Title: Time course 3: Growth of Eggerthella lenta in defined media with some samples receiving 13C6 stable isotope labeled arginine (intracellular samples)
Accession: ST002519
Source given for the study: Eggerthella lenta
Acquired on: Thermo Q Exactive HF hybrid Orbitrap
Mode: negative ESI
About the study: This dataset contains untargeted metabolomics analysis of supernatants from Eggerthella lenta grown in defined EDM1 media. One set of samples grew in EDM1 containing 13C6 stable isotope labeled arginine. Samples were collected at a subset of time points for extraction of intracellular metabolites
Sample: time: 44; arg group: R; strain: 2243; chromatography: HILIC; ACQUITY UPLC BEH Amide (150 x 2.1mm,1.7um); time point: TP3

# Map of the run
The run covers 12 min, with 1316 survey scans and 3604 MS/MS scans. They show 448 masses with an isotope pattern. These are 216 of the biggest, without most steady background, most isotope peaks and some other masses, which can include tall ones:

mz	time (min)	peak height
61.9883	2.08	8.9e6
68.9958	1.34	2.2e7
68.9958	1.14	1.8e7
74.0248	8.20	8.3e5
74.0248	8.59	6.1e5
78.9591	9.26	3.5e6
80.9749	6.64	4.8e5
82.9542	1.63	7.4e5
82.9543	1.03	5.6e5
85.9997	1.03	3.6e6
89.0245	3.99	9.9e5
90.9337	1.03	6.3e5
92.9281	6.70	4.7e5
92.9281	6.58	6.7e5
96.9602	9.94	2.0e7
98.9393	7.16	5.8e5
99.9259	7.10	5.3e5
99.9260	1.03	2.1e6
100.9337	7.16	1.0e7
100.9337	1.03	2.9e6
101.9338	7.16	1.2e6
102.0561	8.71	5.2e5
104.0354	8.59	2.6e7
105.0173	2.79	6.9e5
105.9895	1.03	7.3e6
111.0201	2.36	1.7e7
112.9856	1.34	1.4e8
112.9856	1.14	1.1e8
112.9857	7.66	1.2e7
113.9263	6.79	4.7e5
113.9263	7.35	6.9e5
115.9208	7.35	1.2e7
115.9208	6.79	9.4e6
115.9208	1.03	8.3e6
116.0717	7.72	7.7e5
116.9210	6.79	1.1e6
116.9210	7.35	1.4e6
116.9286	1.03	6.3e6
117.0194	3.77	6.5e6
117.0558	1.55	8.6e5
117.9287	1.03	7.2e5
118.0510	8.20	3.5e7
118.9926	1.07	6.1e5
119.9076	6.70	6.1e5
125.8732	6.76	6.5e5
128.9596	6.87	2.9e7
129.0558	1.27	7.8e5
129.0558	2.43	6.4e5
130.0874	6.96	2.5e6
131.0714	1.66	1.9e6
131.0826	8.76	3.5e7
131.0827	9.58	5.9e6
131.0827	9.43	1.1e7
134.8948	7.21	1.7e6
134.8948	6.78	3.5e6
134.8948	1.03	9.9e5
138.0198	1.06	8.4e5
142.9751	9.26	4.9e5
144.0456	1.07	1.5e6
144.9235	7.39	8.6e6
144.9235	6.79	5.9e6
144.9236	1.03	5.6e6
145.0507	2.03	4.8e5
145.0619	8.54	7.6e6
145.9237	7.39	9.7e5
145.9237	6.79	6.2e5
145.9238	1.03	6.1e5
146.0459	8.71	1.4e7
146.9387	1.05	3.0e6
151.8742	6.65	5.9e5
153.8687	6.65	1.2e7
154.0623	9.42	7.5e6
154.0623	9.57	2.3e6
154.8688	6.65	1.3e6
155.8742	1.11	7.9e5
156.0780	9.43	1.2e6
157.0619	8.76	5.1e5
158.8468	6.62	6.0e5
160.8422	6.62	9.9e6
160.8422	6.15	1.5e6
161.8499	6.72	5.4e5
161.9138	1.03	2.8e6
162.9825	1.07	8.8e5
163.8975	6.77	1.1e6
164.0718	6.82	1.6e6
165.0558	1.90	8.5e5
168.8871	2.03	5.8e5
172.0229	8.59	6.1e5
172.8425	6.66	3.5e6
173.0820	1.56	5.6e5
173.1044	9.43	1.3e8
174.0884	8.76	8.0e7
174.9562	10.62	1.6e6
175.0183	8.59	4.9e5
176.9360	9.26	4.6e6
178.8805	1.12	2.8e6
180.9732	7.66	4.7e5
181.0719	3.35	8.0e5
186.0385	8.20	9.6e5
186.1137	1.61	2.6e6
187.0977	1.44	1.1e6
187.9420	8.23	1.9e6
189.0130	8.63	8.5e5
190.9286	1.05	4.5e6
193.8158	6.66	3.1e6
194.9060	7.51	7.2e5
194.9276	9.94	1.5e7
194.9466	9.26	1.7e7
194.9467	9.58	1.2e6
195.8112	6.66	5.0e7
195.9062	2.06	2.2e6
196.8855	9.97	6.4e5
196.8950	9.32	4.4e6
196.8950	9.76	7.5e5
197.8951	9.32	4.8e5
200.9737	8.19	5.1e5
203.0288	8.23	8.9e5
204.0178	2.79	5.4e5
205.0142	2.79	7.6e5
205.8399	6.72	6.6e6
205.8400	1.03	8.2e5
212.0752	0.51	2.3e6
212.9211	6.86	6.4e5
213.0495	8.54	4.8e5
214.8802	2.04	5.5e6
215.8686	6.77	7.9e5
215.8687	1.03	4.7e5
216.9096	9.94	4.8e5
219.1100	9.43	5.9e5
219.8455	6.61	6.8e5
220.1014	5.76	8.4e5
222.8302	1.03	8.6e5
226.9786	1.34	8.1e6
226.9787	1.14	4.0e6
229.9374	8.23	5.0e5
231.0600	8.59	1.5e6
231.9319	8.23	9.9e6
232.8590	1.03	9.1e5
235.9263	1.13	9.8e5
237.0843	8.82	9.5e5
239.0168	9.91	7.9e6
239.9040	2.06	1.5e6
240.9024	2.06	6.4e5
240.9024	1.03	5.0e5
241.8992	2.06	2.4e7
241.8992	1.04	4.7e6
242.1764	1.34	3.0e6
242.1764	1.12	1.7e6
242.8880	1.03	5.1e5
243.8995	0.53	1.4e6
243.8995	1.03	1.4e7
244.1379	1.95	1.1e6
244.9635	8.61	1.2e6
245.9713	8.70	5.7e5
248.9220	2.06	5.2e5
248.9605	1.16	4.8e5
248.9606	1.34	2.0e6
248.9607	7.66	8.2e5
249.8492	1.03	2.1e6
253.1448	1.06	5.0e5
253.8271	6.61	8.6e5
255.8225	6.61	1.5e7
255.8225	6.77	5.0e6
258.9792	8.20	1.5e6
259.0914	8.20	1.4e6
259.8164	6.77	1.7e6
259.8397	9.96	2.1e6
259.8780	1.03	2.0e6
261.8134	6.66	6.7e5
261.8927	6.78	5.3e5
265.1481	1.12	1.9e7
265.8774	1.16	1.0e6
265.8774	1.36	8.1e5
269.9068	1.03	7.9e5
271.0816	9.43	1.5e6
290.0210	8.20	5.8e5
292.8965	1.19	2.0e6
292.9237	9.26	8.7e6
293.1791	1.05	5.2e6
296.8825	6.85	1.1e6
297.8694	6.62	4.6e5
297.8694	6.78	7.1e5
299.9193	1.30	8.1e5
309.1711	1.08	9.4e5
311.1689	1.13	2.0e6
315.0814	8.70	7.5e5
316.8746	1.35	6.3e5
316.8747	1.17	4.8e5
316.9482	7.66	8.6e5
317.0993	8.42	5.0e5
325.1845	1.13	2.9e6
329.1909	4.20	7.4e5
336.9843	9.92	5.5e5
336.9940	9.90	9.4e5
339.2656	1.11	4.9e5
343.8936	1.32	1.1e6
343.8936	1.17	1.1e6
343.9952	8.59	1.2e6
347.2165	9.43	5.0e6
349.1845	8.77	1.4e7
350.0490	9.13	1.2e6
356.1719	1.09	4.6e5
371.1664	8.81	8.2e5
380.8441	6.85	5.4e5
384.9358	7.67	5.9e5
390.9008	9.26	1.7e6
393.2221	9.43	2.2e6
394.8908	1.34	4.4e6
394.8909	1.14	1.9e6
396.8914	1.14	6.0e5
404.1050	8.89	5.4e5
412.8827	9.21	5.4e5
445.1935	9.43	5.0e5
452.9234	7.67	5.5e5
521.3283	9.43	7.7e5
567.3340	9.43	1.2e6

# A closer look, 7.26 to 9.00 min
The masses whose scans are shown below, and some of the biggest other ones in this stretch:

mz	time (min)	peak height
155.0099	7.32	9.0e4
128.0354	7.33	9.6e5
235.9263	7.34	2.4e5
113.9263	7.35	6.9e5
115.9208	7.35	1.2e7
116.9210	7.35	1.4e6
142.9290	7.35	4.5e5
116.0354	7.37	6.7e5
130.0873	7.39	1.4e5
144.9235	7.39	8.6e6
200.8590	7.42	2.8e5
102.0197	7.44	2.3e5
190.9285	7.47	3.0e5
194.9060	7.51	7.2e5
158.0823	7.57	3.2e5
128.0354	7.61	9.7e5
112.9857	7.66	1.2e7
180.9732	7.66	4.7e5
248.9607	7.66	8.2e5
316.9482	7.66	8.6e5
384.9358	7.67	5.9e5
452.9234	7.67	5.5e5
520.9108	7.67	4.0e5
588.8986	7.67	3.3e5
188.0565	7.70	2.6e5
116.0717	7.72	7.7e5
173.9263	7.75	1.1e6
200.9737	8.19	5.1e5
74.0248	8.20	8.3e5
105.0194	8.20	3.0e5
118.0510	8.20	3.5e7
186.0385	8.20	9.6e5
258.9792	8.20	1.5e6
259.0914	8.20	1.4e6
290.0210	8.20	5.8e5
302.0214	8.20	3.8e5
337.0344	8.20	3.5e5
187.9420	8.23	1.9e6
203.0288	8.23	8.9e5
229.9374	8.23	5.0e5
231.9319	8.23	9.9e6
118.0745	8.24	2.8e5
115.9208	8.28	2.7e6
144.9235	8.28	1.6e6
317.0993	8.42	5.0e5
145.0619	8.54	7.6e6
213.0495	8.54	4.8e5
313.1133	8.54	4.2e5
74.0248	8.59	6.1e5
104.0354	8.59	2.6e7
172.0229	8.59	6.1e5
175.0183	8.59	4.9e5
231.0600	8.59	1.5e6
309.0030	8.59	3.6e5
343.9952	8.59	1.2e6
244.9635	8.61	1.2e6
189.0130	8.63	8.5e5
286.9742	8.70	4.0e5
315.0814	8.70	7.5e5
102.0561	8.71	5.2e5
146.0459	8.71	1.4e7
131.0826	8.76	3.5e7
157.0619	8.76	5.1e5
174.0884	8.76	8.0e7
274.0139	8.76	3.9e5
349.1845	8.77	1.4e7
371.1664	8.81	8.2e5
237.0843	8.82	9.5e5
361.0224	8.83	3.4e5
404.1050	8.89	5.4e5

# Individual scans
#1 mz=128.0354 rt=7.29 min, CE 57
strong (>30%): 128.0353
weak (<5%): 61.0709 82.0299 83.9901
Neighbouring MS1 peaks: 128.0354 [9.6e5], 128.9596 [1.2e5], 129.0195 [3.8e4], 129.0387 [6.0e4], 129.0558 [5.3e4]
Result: Composition C5H6NO3-; not identified further.
Assigned peaks: 128.0353 C5H6NO3- precursor; 82.0299 C4H4NO- (CH2O2 lost)

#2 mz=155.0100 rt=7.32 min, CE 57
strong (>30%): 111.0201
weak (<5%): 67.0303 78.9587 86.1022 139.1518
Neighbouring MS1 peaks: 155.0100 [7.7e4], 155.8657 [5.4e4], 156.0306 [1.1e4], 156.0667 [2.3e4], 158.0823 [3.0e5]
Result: Ion C5H3N2O4-, likely [M-H]- of C5H4N2O4; structure open.
Possible structures for C5H4N2O4 [M-H]- (probability): 0.33 Orotic acid, O=C(O)c1cc(O)nc(O)n1; 0.67 none of these
Assigned peaks: 111.0201 C4H3N2O2- (CO2 lost); 67.0303 C3H3N2- (C2O4 lost)

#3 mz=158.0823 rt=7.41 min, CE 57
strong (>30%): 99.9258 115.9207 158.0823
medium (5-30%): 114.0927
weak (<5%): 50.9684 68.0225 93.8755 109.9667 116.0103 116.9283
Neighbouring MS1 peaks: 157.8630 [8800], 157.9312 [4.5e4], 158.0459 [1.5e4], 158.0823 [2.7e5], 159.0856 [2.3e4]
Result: Reads as inorganic or metal-containing ion.

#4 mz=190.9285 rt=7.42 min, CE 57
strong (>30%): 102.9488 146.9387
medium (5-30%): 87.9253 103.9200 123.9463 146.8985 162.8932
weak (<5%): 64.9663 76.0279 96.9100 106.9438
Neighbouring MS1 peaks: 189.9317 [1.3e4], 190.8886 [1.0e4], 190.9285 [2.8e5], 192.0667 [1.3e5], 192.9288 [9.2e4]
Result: Reads as inorganic or metal-containing ion.

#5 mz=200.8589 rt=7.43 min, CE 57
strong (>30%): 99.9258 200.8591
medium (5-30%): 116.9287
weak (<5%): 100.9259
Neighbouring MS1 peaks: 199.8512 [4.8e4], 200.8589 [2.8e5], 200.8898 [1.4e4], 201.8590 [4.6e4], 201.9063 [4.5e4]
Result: Reads as inorganic or metal-containing ion.

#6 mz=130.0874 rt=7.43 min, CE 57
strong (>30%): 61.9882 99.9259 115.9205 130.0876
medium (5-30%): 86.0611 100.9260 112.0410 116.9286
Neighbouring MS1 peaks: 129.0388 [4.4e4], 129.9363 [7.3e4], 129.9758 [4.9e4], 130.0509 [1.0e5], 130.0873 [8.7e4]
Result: Best ion formula, uncertain: C6H12NO2-. Much of the strong signal is not assigned to this ion. The spectrum may be mixed.

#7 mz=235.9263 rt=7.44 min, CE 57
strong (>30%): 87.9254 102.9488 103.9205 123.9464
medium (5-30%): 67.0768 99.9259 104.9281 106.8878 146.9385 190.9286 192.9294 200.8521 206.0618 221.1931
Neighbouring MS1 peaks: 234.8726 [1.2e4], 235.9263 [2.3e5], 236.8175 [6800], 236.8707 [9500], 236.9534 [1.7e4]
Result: Reads as inorganic or metal-containing ion.

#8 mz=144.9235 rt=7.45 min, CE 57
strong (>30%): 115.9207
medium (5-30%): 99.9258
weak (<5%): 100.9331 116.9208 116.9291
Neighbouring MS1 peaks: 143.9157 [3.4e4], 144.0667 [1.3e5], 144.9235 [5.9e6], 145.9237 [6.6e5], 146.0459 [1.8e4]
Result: Reads as inorganic or metal-containing ion.

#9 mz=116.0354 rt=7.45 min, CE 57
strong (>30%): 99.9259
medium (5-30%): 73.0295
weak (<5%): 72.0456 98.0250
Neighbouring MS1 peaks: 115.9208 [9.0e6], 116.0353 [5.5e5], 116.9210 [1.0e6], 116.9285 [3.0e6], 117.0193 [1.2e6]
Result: Composition C4H6NO3-; not identified further. Much of the strong signal is not assigned to this ion. The spectrum may be mixed.

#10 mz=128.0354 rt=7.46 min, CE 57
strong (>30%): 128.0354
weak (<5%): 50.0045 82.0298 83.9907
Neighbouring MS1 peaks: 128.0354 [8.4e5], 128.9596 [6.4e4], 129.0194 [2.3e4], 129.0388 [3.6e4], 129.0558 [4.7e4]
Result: Composition C5H6NO3-; not identified further. A better scan would help confirm this.
Assigned peaks: 128.0354 C5H6NO3- precursor; 82.0298 C4H4NO- (CH2O2 lost); 50.0045 C3N- (C2H6O3 lost)

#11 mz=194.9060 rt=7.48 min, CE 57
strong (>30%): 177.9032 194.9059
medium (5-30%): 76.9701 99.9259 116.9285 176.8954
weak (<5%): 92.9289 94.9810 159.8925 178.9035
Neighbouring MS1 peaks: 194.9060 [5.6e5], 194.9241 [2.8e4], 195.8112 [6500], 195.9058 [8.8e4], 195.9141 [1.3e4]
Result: Reads as inorganic or metal-containing ion.

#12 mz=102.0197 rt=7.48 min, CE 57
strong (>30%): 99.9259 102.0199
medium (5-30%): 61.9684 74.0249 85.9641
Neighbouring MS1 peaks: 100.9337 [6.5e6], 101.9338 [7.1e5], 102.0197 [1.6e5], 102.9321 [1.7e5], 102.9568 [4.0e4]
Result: Best ion formula, uncertain: C3H4NO3-. The spectrum may be mixed.

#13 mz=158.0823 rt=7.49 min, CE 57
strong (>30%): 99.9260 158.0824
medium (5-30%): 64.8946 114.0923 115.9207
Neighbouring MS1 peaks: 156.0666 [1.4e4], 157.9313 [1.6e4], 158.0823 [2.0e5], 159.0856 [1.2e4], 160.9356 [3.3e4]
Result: Best ion formula, uncertain: C7H12NO3-.

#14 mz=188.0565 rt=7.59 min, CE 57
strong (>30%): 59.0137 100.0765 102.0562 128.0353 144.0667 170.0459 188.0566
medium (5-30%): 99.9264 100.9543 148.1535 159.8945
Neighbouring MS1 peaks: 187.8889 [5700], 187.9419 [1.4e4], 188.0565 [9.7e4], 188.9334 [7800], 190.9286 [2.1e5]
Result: Neutral formula C7H11NO5 ([M-H]-); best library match N-acetyl-dl-glutamic acid, SMILES CC(=O)NC(CCC(=O)O)C(=O)O. Compound class: Organic acids and derivatives > Carboxylic acids and derivatives.
Assigned peaks: 188.0566 C7H10NO5- precursor; 170.0459 C7H8NO4- (H2O lost); 144.0667 C6H10NO3- (CO2 lost); 128.0353 C5H6NO3- (piece *CC(NC(C)=O)C(=O)O); 102.0562 C4H8NO2- (C3H2O3 lost); 100.0765 C5H10NO- (C2O4 lost); 59.0137 C2H3O2- acetate or sugar cross-ring ion

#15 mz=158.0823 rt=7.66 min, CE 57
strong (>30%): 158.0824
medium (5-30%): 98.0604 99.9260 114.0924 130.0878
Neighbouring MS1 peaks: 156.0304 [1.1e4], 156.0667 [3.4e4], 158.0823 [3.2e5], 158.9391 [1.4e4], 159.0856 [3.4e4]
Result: Composition C7H12NO3-; not identified further.
Assigned peaks: 158.0824 C7H12NO3- precursor; 130.0878 C6H12NO2- (CO lost); 114.0924 C6H12NO- (CO2 lost); 98.0604 C5H8NO- (C2H4O2 lost)

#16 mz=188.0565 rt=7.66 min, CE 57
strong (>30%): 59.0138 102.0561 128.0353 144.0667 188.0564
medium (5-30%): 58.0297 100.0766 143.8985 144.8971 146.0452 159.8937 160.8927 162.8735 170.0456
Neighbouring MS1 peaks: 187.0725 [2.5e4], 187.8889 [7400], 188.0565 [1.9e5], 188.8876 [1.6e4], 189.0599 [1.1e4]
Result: [M-H]-, C7H11NO5, CC(=O)NC(CCC(=O)O)C(=O)O, N-acetyl-dl-glutamic acid [level 2].
Assigned peaks: 188.0564 C7H10NO5- precursor; 170.0456 C7H8NO4- (H2O lost); 146.0452 C5H8NO4- (C2H2O lost); 144.0667 C6H10NO3- (CO2 lost); 128.0353 C5H6NO3- (piece *CC(NC(C)=O)C(=O)O); 102.0561 C4H8NO2- (C3H2O3 lost); 100.0766 C5H10NO- (C2O4 lost); 59.0138 C2H3O2- acetate or sugar cross-ring ion; 58.0297 C2H4NO-

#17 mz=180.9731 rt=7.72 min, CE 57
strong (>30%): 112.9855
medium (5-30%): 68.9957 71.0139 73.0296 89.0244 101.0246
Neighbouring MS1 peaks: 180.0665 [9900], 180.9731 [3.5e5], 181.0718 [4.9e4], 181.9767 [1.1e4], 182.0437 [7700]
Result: Ion C3HF3NaO4-, likely [M-H+HCOONa]- of C2HF3O2; structure open. Likely class: Carboxylic acids and derivatives. Another ion of the same compound would help confirm this.
Assigned peaks: 112.9855 C2F3O2- (CHNaO2 lost); 68.9957 CF3-

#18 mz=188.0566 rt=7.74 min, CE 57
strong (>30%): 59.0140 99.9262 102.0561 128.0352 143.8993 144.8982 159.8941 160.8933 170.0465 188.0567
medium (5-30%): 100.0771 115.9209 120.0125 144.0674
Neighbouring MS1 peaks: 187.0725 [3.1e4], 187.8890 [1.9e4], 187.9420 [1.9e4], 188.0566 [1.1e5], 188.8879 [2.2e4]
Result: Composition C7H10NO5-; not identified further. Likely class: Carboxylic acids and derivatives.
Assigned peaks: 188.0567 C7H10NO5- precursor; 170.0465 C7H8NO4- (H2O lost); 144.0674 C6H10NO3- (CO2 lost); 128.0352 C5H6NO3- (C2H4O2 lost); 102.0561 C4H8NO2- (C3H2O3 lost); 100.0771 C5H10NO- (C2O4 lost); 59.0140 C2H3O2-

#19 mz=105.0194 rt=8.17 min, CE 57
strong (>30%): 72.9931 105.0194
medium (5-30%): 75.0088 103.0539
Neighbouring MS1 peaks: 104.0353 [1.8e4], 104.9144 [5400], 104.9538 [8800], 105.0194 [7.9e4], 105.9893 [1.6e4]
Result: Ion C3H5O4-, likely [M-H]- of C3H6O4; structure open.
Possible structures for C3H6O4 [M-H]- (probability): 0.36 Glyceric acid, O=C(O)C(O)CO; 0.10 2-(hydroxymethyl)oxirane-2,3-diol, OCC1(O)OC1O; 0.05 1,1,3-trihydroxypropan-2-one, O=C(CO)C(O)O (in silico); 0.49 none of these
Assigned peaks: 105.0194 C3H5O4- precursor; 75.0088 C2H3O3- (CH2O lost); 72.9931 C2HO3- (CH4O lost)

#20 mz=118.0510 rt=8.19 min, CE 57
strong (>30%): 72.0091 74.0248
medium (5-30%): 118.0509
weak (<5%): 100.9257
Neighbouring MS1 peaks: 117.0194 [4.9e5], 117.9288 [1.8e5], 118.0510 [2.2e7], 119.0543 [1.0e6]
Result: Composition C4H8NO3-; not identified further.
Assigned peaks: 118.0509 C4H8NO3- precursor; 74.0248 C2H4NO2- (C2H4O lost); 72.0091 C2H2NO2- (C2H6O lost)

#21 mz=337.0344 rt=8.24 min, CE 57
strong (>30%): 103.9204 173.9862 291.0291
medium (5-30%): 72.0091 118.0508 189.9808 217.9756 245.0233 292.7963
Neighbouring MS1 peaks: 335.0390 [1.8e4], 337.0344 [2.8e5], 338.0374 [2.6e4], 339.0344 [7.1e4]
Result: Reads as inorganic or metal-containing ion.

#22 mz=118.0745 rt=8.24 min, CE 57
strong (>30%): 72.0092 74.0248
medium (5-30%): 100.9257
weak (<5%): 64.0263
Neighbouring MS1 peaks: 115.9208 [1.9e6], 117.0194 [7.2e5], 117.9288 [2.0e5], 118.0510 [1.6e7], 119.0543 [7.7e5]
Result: Formula: undetermined. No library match. The spectrum may be mixed.

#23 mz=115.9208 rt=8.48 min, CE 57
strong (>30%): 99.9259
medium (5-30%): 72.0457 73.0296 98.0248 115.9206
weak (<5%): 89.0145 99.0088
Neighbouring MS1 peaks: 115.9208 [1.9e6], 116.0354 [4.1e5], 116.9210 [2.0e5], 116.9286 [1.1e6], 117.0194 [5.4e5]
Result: Formula: undetermined. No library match.

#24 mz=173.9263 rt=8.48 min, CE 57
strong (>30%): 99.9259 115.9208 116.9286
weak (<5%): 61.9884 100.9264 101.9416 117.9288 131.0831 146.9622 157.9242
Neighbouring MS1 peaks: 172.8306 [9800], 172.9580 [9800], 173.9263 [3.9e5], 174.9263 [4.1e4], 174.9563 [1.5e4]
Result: Reads as metal adduct ion.

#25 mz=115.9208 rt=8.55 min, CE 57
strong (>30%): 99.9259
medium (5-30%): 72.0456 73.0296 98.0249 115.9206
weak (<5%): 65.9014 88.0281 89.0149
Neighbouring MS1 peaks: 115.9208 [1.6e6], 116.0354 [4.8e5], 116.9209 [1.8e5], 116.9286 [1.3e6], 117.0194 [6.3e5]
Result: Formula: undetermined. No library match.

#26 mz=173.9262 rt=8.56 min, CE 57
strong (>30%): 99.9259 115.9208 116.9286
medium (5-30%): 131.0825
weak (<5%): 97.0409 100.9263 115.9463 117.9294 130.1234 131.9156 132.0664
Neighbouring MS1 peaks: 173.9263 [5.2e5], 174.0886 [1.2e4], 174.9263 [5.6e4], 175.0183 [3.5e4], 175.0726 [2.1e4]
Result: Reads as metal adduct ion.

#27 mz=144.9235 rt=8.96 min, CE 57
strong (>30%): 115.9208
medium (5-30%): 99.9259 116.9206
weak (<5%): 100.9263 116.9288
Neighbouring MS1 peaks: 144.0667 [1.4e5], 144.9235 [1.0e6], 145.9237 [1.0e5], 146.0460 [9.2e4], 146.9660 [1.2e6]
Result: Reads as inorganic or metal-containing ion.

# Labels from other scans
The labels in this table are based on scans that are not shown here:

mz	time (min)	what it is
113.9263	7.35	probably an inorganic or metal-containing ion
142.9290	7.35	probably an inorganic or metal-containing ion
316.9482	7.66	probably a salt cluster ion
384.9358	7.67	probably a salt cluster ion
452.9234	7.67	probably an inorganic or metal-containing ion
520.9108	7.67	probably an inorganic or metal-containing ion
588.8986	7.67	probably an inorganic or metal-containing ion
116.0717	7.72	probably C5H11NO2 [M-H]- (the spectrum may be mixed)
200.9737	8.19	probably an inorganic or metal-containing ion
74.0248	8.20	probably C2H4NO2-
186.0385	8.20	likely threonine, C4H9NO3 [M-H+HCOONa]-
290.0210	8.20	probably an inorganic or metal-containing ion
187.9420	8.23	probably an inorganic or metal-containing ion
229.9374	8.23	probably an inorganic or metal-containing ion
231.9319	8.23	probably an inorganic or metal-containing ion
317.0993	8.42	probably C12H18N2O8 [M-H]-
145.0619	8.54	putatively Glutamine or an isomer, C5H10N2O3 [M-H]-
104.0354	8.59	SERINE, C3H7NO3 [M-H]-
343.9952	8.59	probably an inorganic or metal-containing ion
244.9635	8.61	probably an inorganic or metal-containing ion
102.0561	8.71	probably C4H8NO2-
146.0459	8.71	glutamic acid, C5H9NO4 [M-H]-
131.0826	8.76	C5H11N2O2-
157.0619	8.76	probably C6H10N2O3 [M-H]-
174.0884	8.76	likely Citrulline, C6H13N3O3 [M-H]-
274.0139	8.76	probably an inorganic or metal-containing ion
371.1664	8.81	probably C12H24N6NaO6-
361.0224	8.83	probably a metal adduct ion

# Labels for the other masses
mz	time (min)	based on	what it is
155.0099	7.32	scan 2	probably C5H4N2O4 [M-H]-
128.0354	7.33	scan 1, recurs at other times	C5H6NO3- (perhaps background, or a peak's tail)
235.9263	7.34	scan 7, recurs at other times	probably an inorganic or metal-containing ion (perhaps background, or a peak's tail)
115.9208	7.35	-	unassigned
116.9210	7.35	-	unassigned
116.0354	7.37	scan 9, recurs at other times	probably C4H6NO3- (the spectrum may be mixed) (perhaps background, or a peak's tail)
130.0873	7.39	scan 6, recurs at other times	tentatively C6H12NO2- (the spectrum may be mixed) (perhaps background, or a peak's tail)
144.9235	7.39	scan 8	probably an inorganic or metal-containing ion
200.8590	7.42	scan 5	probably an inorganic or metal-containing ion
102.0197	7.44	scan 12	tentatively C3H4NO3- (the spectrum may be mixed)
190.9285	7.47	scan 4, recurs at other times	probably an inorganic or metal-containing ion (perhaps background, or a peak's tail)
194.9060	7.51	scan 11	probably an inorganic or metal-containing ion
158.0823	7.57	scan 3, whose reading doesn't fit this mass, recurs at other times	unassigned (perhaps background, or a peak's tail)
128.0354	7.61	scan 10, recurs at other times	probably C5H6NO3- (perhaps background, or a peak's tail)
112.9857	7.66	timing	probably [M-H]- of the molecule that gives 180.9732 (C2HF3O2)
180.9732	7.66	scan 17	probably C2HF3O2 [M-H+HCOONa]-
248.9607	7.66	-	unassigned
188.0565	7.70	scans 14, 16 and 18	putatively N-acetyl-dl-glutamic acid, C7H11NO5 [M-H]-
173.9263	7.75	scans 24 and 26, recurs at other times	probably a metal adduct ion (perhaps background, or a peak's tail)
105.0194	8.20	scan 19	probably C3H6O4 [M-H]-
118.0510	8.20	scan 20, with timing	probably [M-H]- of the molecule that gives 186.0385 (likely threonine)
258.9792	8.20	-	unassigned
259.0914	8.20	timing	probably [2M+Na-2H]- of the molecule that gives 186.0385 (likely threonine)
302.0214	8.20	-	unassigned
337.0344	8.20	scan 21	probably an inorganic or metal-containing ion
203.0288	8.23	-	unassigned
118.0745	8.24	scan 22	unassigned
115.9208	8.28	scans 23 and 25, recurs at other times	unassigned (perhaps background, or a peak's tail)
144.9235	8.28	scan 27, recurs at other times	probably an inorganic or metal-containing ion (perhaps background, or a peak's tail)
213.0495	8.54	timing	probably [M-H+HCOONa]- of the molecule that gives 145.0619 (putatively Glutamine or an isomer)
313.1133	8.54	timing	probably [2M+Na-2H]- of the molecule that gives 145.0619 (putatively Glutamine or an isomer)
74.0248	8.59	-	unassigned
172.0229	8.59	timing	probably [M-H+HCOONa]- of the molecule that gives 104.0354 (SERINE)
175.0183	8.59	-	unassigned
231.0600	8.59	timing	probably [2M+Na-2H]- of the molecule that gives 104.0354 (SERINE)
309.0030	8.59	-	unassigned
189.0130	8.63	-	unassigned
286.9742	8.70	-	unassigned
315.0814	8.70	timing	probably [2M+Na-2H]- of the molecule that gives 146.0459 (glutamic acid)
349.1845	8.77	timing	probably [2M-H]- of the molecule that gives 174.0884 (likely Citrulline)
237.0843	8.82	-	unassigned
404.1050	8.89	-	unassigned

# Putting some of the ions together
- At 7.66 min, 2 masses probably come from one molecule, C2HF3O2: 180.9732 [M-H+HCOONa]- and 112.9857 [M-H]-.
- At 8.20 min, 3 masses probably come from one molecule, likely threonine (C4H9NO3): 186.0385 [M-H+HCOONa]-, 118.0510 [M-H]- and 259.0914 [2M+Na-2H]-.
- At 8.54 min, 3 masses probably come from one molecule, putatively Glutamine or an isomer (C5H10N2O3): 145.0619 [M-H]-, 213.0495 [M-H+HCOONa]- and 313.1133 [2M+Na-2H]-.
- At 8.59 min, 3 masses probably come from one molecule, SERINE (C3H7NO3): 104.0354 [M-H]-, 172.0229 [M-H+HCOONa]- and 231.0600 [2M+Na-2H]-.
- At 8.71 min, 2 masses probably come from one molecule, glutamic acid (C5H9NO4): 146.0459 [M-H]- and 315.0814 [2M+Na-2H]-.
- At 8.76 min, 2 masses probably come from one molecule, likely Citrulline (C6H13N3O3): 174.0884 [M-H]- and 349.1845 [2M-H]-.